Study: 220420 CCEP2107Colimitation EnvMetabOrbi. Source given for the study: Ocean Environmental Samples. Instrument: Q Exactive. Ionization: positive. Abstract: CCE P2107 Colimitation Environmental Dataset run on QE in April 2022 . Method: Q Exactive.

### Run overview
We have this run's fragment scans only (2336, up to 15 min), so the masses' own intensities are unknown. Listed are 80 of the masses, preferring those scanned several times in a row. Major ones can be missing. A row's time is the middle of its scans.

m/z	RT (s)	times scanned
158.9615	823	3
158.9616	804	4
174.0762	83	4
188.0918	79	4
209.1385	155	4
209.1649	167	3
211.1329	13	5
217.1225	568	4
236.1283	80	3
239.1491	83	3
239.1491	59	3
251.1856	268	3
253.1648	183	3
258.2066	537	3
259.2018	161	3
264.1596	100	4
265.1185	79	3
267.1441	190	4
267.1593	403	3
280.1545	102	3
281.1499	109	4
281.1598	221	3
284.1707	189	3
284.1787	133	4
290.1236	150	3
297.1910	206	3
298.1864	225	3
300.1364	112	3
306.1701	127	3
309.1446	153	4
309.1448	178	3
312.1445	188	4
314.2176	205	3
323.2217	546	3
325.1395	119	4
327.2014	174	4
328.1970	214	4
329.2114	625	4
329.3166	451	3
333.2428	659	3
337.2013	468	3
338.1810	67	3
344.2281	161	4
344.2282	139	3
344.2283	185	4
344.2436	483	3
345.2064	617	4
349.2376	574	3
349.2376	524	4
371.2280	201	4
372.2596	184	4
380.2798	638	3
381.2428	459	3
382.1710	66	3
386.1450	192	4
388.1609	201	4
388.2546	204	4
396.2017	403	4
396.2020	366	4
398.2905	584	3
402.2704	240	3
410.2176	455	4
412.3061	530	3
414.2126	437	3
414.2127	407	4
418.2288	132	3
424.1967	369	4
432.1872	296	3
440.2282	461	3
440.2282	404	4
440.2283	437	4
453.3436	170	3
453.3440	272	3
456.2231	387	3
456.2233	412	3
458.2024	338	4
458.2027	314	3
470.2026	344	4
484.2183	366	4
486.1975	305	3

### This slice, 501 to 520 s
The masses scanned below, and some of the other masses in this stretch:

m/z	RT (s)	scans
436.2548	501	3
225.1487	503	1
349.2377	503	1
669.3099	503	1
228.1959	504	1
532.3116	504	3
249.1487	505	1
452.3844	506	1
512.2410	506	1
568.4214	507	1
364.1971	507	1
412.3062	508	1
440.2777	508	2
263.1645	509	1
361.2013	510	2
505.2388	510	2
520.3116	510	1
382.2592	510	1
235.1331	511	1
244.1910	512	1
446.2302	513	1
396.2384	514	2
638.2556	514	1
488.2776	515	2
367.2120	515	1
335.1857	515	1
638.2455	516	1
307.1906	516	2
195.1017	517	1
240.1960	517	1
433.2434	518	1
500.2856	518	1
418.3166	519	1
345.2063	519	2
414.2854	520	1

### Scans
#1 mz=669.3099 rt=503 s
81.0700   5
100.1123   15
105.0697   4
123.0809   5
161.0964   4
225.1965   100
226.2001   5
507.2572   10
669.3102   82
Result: Composition C31H50NaO14+; not identified further. Another ion of the same compound would help confirm this. Some main peaks are unassigned, so the spectrum may be mixed.

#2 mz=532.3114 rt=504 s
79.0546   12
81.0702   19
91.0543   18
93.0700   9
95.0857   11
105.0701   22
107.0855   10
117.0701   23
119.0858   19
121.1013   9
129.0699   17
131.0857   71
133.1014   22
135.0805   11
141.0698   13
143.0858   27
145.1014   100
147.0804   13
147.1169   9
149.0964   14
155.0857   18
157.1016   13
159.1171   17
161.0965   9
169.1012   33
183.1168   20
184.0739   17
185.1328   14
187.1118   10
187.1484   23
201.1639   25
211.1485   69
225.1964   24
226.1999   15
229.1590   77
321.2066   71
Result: C26H46NO10+; most likely C26H42O10 as [M+NH4]+. No structure assigned.
Annotated peaks:
  m/z 79.0546 C6H7+
  m/z 81.0702 C6H9+
  m/z 91.0543 C7H7+
  m/z 93.0700 C7H9+
  m/z 95.0857 C7H11+
  m/z 105.0701 C8H9+
  m/z 107.0855 C8H11+
  m/z 117.0701 C9H9+
  m/z 119.0858 C9H11+
  m/z 121.1013 C9H13+
  m/z 129.0699 C10H9+
  m/z 131.0857 C10H11+
  m/z 133.1014 C10H13+
  m/z 135.0805 C9H11O+
  m/z 141.0698 C11H9+
  m/z 143.0858 C11H11+
  m/z 145.1014 C11H13+
  m/z 147.0804 C10H11O+
  m/z 147.1169 C11H15+
  m/z 149.0964 C10H13O+
  m/z 155.0857 C12H11+
  m/z 157.1016 C12H13+
  m/z 159.1171 C12H15+
  m/z 161.0965 C11H13O+
  m/z 169.1012 C13H13+
  m/z 183.1168 C14H15+
  m/z 185.1328 C14H17+
  m/z 187.1118 C13H15O+
  m/z 187.1484 C14H19+
  m/z 201.1639 C15H21+
  m/z 211.1485 C16H19+
  m/z 229.1590 C16H21O+
  m/z 321.2066 C19H29O4+

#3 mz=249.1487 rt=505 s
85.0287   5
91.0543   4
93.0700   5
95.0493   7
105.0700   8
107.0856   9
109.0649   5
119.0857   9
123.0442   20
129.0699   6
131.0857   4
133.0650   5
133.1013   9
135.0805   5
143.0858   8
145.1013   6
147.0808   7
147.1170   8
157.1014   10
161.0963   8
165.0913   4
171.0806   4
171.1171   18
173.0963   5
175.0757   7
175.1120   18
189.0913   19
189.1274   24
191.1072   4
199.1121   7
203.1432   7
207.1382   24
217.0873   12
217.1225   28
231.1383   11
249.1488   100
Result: Composition C15H21O3+; not identified further.
Annotated peaks:
  m/z 85.0287 C4H5O2+
  m/z 91.0543 C7H7+
  m/z 93.0700 C7H9+
  m/z 95.0493 C6H7O+
  m/z 105.0700 C8H9+
  m/z 107.0856 C8H11+
  m/z 109.0649 C7H9O+
  m/z 119.0857 C9H11+
  m/z 123.0442 C7H7O2+
  m/z 129.0699 C10H9+
  m/z 131.0857 C10H11+
  m/z 133.0650 C9H9O+
  m/z 133.1013 C10H13+
  m/z 135.0805 C9H11O+
  m/z 143.0858 C11H11+
  m/z 145.1013 C11H13+
  m/z 147.0808 C10H11O+
  m/z 147.1170 C11H15+
  m/z 157.1014 C12H13+
  m/z 161.0963 C11H13O+
  m/z 165.0913 C10H13O2+
  m/z 171.0806 C12H11O+
  m/z 171.1171 C13H15+
  m/z 173.0963 C12H13O+
  m/z 175.0757 C11H11O2+
  m/z 175.1120 C12H15O+
  m/z 189.0913 C12H13O2+
  m/z 189.1274 C13H17O+
  m/z 191.1072 C12H15O2+
  m/z 199.1121 C14H15O+
  m/z 203.1432 C14H19O+
  m/z 207.1382 C13H19O2+
  m/z 217.1225 C14H17O2+
  m/z 231.1383 C15H19O2+
  m/z 249.1488 C15H21O3+ (precursor)

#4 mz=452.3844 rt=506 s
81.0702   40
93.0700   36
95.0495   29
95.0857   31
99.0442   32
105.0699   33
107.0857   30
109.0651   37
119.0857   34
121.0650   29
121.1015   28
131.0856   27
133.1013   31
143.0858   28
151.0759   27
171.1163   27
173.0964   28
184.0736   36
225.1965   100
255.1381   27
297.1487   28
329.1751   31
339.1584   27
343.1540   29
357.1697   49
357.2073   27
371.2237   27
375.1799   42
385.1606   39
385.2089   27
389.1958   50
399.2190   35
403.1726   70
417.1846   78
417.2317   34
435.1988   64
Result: Fragments with one fitting formula: 151.0759 C9H11O2+, 143.0858 C11H11+, 133.1013 C10H13+, 131.0856 C10H11+, 121.1015 C9H13+, 121.0650 C8H9O+, 119.0857 C9H11+, 109.0651 C7H9O+, 107.0857 C8H11+, 105.0699 C8H9+, 99.0442 C5H7O2+, 95.0857 C7H11+, 95.0495 C6H7O+, 93.0700 C7H9+, 81.0702 C6H9+.

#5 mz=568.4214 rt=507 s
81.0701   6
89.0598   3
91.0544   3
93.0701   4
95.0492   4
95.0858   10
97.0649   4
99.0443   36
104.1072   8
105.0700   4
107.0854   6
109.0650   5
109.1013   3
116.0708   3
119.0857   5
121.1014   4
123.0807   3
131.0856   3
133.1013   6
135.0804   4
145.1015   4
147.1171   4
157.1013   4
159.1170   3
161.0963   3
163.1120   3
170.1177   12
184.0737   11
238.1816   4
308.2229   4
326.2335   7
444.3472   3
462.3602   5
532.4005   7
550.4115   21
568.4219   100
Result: Composition C32H58NO7+; not identified further.
Annotated peaks:
  m/z 81.0701 C6H9+
  m/z 91.0544 C7H7+
  m/z 93.0701 C7H9+
  m/z 95.0492 C6H7O+
  m/z 95.0858 C7H11+
  m/z 97.0649 C6H9O+
  m/z 99.0443 C5H7O2+
  m/z 104.1072 C5H14NO+
  m/z 105.0700 C8H9+
  m/z 107.0854 C8H11+
  m/z 109.0650 C7H9O+
  m/z 109.1013 C8H13+
  m/z 116.0708 C5H10NO2+
  m/z 119.0857 C9H11+
  m/z 121.1014 C9H13+
  m/z 123.0807 C8H11O+
  m/z 131.0856 C10H11+
  m/z 133.1013 C10H13+
  m/z 135.0804 C9H11O+
  m/z 145.1015 C11H13+
  m/z 147.1171 C11H15+
  m/z 157.1013 C12H13+
  m/z 159.1170 C12H15+
  m/z 161.0963 C11H13O+
  m/z 163.1120 C11H15O+
  m/z 170.1177 C9H16NO2+
  m/z 308.2229 C18H30NO3+
  m/z 326.2335 C18H32NO4+
  m/z 532.4005 C32H54NO5+
  m/z 550.4115 C32H56NO6+
  m/z 568.4219 C32H58NO7+ (precursor)

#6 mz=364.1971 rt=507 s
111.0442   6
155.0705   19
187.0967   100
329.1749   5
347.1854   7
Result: C16H30NO8+; most likely C16H26O8 as [M+NH4]+. No structure assigned.
Chance of each structure for C16H26O8 [M+NH4]+:
  COC(=O)CCCCC(=O)OCCOC(=O)CCCCC(=O)OC (in silico): 0.13
  COC(=O)CCCCC(=O)COCOC(=O)CCCCC(=O)OC: 0.05
  none of these: 0.82
Annotated peaks:
  m/z 111.0442 C6H7O2+
  m/z 155.0705 C8H11O3+
  m/z 187.0967 C9H15O4+

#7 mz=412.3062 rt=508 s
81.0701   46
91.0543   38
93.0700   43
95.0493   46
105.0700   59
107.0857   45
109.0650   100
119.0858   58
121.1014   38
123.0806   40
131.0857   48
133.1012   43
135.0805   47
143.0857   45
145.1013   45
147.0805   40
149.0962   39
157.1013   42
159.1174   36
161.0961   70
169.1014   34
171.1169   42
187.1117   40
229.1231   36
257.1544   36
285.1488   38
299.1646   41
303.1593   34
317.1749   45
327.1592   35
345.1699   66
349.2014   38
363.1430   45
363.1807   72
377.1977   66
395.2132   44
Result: C23H42NO5+; most likely C23H38O5 as [M+NH4]+. No structure assigned.
Annotated peaks:
  m/z 81.0701 C6H9+
  m/z 91.0543 C7H7+
  m/z 93.0700 C7H9+
  m/z 95.0493 C6H7O+
  m/z 105.0700 C8H9+
  m/z 107.0857 C8H11+
  m/z 109.0650 C7H9O+
  m/z 119.0858 C9H11+
  m/z 121.1014 C9H13+
  m/z 123.0806 C8H11O+
  m/z 131.0857 C10H11+
  m/z 133.1012 C10H13+
  m/z 135.0805 C9H11O+
  m/z 143.0857 C11H11+
  m/z 145.1013 C11H13+
  m/z 147.0805 C10H11O+
  m/z 149.0962 C10H13O+
  m/z 157.1013 C12H13+
  m/z 159.1174 C12H15+
  m/z 161.0961 C11H13O+
  m/z 169.1014 C13H13+
  m/z 171.1169 C13H15+
  m/z 187.1117 C13H15O+

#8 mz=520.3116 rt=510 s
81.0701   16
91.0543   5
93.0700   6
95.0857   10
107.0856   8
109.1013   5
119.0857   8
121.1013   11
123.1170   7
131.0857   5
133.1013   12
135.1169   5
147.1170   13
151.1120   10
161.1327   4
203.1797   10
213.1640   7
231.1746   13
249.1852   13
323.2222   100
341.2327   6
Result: C25H46NO10+; most likely C25H42O10 as [M+NH4]+. No structure assigned.
Annotated peaks:
  m/z 81.0701 C6H9+
  m/z 91.0543 C7H7+
  m/z 93.0700 C7H9+
  m/z 95.0857 C7H11+
  m/z 107.0856 C8H11+
  m/z 109.1013 C8H13+
  m/z 119.0857 C9H11+
  m/z 121.1013 C9H13+
  m/z 123.1170 C9H15+
  m/z 131.0857 C10H11+
  m/z 133.1013 C10H13+
  m/z 135.1169 C10H15+
  m/z 147.1170 C11H15+
  m/z 151.1120 C10H15O+
  m/z 161.1327 C12H17+
  m/z 203.1797 C15H23+
  m/z 213.1640 C16H21+
  m/z 231.1746 C16H23O+
  m/z 249.1852 C16H25O2+
  m/z 323.2222 C19H31O4+
  m/z 341.2327 C19H33O5+

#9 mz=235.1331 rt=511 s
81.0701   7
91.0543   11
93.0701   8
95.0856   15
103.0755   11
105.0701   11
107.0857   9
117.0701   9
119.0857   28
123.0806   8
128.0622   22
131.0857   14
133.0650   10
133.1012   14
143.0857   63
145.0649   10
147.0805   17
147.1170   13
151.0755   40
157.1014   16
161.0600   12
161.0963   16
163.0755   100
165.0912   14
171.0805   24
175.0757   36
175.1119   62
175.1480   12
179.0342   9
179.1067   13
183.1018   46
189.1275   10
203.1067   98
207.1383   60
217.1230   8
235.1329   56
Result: Composition C14H19O3+; not identified further.
Annotated peaks:
  m/z 81.0701 C6H9+
  m/z 91.0543 C7H7+
  m/z 93.0701 C7H9+
  m/z 95.0856 C7H11+
  m/z 103.0755 C5H11O2+
  m/z 105.0701 C8H9+
  m/z 107.0857 C8H11+
  m/z 117.0701 C9H9+
  m/z 119.0857 C9H11+
  m/z 123.0806 C8H11O+
  m/z 128.0622 C10H8+•
  m/z 131.0857 C10H11+
  m/z 133.0650 C9H9O+
  m/z 133.1012 C10H13+
  m/z 143.0857 C11H11+
  m/z 145.0649 C10H9O+
  m/z 147.0805 C10H11O+
  m/z 147.1170 C11H15+
  m/z 151.0755 C9H11O2+
  m/z 157.1014 C12H13+
  m/z 161.0600 C10H9O2+
  m/z 161.0963 C11H13O+
  m/z 163.0755 C10H11O2+
  m/z 165.0912 C10H13O2+
  m/z 171.0805 C12H11O+
  m/z 175.0757 C11H11O2+
  m/z 175.1119 C12H15O+
  m/z 179.1067 C11H15O2+
  m/z 183.1018 C10H15O3+
  m/z 189.1275 C13H17O+
  m/z 203.1067 C13H15O2+
  m/z 207.1383 C13H19O2+
  m/z 217.1230 C14H17O2+
  m/z 235.1329 C14H19O3+ (precursor)

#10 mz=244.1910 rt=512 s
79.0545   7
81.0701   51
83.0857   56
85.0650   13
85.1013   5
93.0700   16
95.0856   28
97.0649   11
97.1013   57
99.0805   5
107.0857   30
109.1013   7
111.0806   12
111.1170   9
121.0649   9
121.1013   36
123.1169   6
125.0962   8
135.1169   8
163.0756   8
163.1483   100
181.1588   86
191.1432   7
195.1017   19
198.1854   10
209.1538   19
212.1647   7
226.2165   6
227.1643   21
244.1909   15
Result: Composition C13H26NO3+; not identified further.
Annotated peaks:
  m/z 79.0545 C6H7+
  m/z 81.0701 C6H9+
  m/z 83.0857 C6H11+
  m/z 85.0650 C5H9O+
  m/z 85.1013 C6H13+
  m/z 93.0700 C7H9+
  m/z 95.0856 C7H11+
  m/z 97.0649 C6H9O+
  m/z 97.1013 C7H13+
  m/z 99.0805 C6H11O+
  m/z 107.0857 C8H11+
  m/z 109.1013 C8H13+
  m/z 111.0806 C7H11O+
  m/z 111.1170 C8H15+
  m/z 121.0649 C8H9O+
  m/z 121.1013 C9H13+
  m/z 123.1169 C9H15+
  m/z 125.0962 C8H13O+
  m/z 135.1169 C10H15+
  m/z 163.1483 C12H19+
  m/z 181.1588 C12H21O+
  m/z 191.1432 C13H19O+
  m/z 198.1854 C12H24NO+
  m/z 209.1538 C13H21O2+
  m/z 212.1647 C12H22NO2+
  m/z 227.1643 C13H23O3+
  m/z 244.1909 C13H26NO3+ (precursor)

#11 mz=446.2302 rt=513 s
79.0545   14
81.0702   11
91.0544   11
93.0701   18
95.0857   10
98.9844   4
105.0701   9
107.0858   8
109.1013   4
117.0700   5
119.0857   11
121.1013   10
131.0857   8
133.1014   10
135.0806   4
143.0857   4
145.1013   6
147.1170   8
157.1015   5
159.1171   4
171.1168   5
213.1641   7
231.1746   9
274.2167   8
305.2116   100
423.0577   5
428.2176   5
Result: lysophosphatidylethanolamine; LPE 16:4; C21H36NO7P; [M+H]+. The chain is known only by its carbons and double bonds.
Annotated peaks:
  m/z 79.0545 C6H7+
  m/z 81.0702 C6H9+
  m/z 91.0544 C7H7+
  m/z 93.0701 C7H9+
  m/z 95.0857 C7H11+
  m/z 98.9844 H4O4P+
  m/z 105.0701 C8H9+
  m/z 107.0858 C8H11+
  m/z 109.1013 C8H13+
  m/z 117.0700 C9H9+
  m/z 119.0857 C9H11+
  m/z 121.1013 C9H13+
  m/z 131.0857 C10H11+
  m/z 133.1014 C10H13+
  m/z 135.0806 C9H11O+
  m/z 143.0857 C11H11+
  m/z 145.1013 C11H13+
  m/z 147.1170 C11H15+
  m/z 157.1015 C12H13+
  m/z 159.1171 C12H15+
  m/z 171.1168 C13H15+
  m/z 213.1641 C16H21+
  m/z 231.1746 C16H23O+
  m/z 274.2167 C18H28NO+
  m/z 305.2116 C19H29O3+

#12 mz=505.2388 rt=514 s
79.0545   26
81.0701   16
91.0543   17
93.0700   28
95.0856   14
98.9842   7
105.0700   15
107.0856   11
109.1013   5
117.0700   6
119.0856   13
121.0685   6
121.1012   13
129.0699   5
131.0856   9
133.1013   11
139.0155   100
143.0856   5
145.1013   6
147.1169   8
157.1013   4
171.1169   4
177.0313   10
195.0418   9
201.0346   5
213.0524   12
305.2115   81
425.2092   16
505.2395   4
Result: Fragments with one fitting formula: 147.1169 C11H15+, 145.1013 C11H13+, 133.1013 C10H13+, 131.0856 C10H11+, 121.1012 C9H13+, 119.0856 C9H11+, 117.0700 C9H9+, 107.0856 C8H11+, 105.0700 C8H9+, 95.0856 C7H11+, 93.0700 C7H9+, 91.0543 C7H7+, 81.0701 C6H9+, 79.0545 C6H7+. Often a marker: 91.0543 (benzyl or tropylium); isomers are possible.

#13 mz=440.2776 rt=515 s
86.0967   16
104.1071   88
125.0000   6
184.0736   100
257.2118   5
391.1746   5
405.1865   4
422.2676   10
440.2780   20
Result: [M+H]+ of LPC 12:0, C20H42NO7P (rule-based lipid annotation). Branching and the place of the chain on the backbone are not determined.
Annotated peaks:
  m/z 86.0967 C5H12N+
  m/z 104.1071 C5H14NO+
  m/z 125.0000 C2H6O4P+
  m/z 184.0736 C5H15NO4P+
  m/z 257.2118 C15H29O3+
  m/z 422.2676 C20H41NO6P+
  m/z 440.2780 C20H43NO7P+ (precursor)

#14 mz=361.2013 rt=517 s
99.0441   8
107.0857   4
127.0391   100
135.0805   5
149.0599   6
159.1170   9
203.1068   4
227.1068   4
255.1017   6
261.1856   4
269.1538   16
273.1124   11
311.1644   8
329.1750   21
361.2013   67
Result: Composition C21H29O5+; not identified further.
Annotated peaks:
  m/z 99.0441 C5H7O2+
  m/z 107.0857 C8H11+
  m/z 127.0391 C6H7O3+
  m/z 135.0805 C9H11O+
  m/z 149.0599 C9H9O2+
  m/z 159.1170 C12H15+
  m/z 203.1068 C13H15O2+
  m/z 227.1068 C15H15O2+
  m/z 261.1856 C17H25O2+
  m/z 269.1538 C18H21O2+
  m/z 273.1124 C16H17O4+
  m/z 311.1644 C20H23O3+
  m/z 329.1750 C20H25O4+
  m/z 361.2013 C21H29O5+ (precursor)

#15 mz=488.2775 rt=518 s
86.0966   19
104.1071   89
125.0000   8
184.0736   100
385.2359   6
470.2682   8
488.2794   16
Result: Fragments are those of a lysophosphatidylcholine. Mass fits LPC 16:4, C24H42NO7P, as [M+H]+.
Annotated peaks:
  m/z 86.0966 C5H12N+
  m/z 104.1071 C5H14NO+
  m/z 125.0000 C2H6O4P+
  m/z 184.0736 C5H15NO4P+
  m/z 385.2359 C17H38O7P+
  m/z 470.2682 C24H41NO6P+
  m/z 488.2794 C24H43NO7P+ (precursor)

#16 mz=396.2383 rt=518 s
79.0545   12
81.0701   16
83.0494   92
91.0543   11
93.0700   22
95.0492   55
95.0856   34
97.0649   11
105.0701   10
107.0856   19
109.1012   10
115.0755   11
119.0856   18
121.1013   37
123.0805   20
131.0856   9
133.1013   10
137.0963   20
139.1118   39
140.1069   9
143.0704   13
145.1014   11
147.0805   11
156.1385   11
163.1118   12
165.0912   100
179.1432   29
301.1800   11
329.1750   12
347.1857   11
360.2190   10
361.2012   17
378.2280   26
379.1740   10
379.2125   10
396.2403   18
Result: Composition C21H34NO6+; not identified further.
Annotated peaks:
  m/z 79.0545 C6H7+
  m/z 81.0701 C6H9+
  m/z 83.0494 C5H7O+
  m/z 91.0543 C7H7+
  m/z 93.0700 C7H9+
  m/z 95.0492 C6H7O+
  m/z 95.0856 C7H11+
  m/z 97.0649 C6H9O+
  m/z 105.0701 C8H9+
  m/z 107.0856 C8H11+
  m/z 109.1012 C8H13+
  m/z 115.0755 C6H11O2+
  m/z 119.0856 C9H11+
  m/z 121.1013 C9H13+
  m/z 123.0805 C8H11O+
  m/z 131.0856 C10H11+
  m/z 133.1013 C10H13+
  m/z 137.0963 C9H13O+
  m/z 139.1118 C9H15O+
  m/z 143.0704 C7H11O3+
  m/z 145.1014 C11H13+
  m/z 147.0805 C10H11O+
  m/z 156.1385 C9H18NO+
  m/z 163.1118 C11H15O+
  m/z 165.0912 C10H13O2+
  m/z 179.1432 C12H19O+
  m/z 301.1800 C19H25O3+
  m/z 329.1750 C20H25O4+
  m/z 347.1857 C20H27O5+
  m/z 361.2012 C21H29O5+
  m/z 378.2280 C21H32NO5+
  m/z 379.2125 C21H31O6+
  m/z 396.2403 C21H34NO6+ (precursor)

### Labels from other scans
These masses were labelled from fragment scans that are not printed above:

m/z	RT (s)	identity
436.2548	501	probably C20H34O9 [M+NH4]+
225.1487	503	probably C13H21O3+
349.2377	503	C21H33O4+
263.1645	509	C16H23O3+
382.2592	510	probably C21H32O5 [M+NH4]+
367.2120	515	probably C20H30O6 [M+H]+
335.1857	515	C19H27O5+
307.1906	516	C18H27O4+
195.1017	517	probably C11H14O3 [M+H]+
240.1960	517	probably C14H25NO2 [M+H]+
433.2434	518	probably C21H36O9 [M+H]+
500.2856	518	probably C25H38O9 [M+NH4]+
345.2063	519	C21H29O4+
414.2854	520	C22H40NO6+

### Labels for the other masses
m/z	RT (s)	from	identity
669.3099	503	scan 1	probably C31H50NaO14+ (the spectrum may be mixed)
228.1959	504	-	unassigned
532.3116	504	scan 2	probably C26H42O10 [M+NH4]+
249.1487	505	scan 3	C15H21O3+
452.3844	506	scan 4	unassigned
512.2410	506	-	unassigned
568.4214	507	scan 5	C32H58NO7+
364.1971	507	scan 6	probably C16H26O8 [M+NH4]+
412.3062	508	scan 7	probably C23H38O5 [M+NH4]+
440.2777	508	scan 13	LPC 12:0, C20H42NO7P [M+H]+
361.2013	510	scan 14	C21H29O5+
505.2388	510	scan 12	unassigned
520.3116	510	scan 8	probably C25H42O10 [M+NH4]+
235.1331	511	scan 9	C14H19O3+
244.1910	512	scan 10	C13H26NO3+
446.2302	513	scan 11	LPE 16:4, C21H36NO7P [M+H]+
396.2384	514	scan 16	C21H34NO6+
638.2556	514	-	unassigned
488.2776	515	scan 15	LPC 16:4, C24H42NO7P [M+H]+
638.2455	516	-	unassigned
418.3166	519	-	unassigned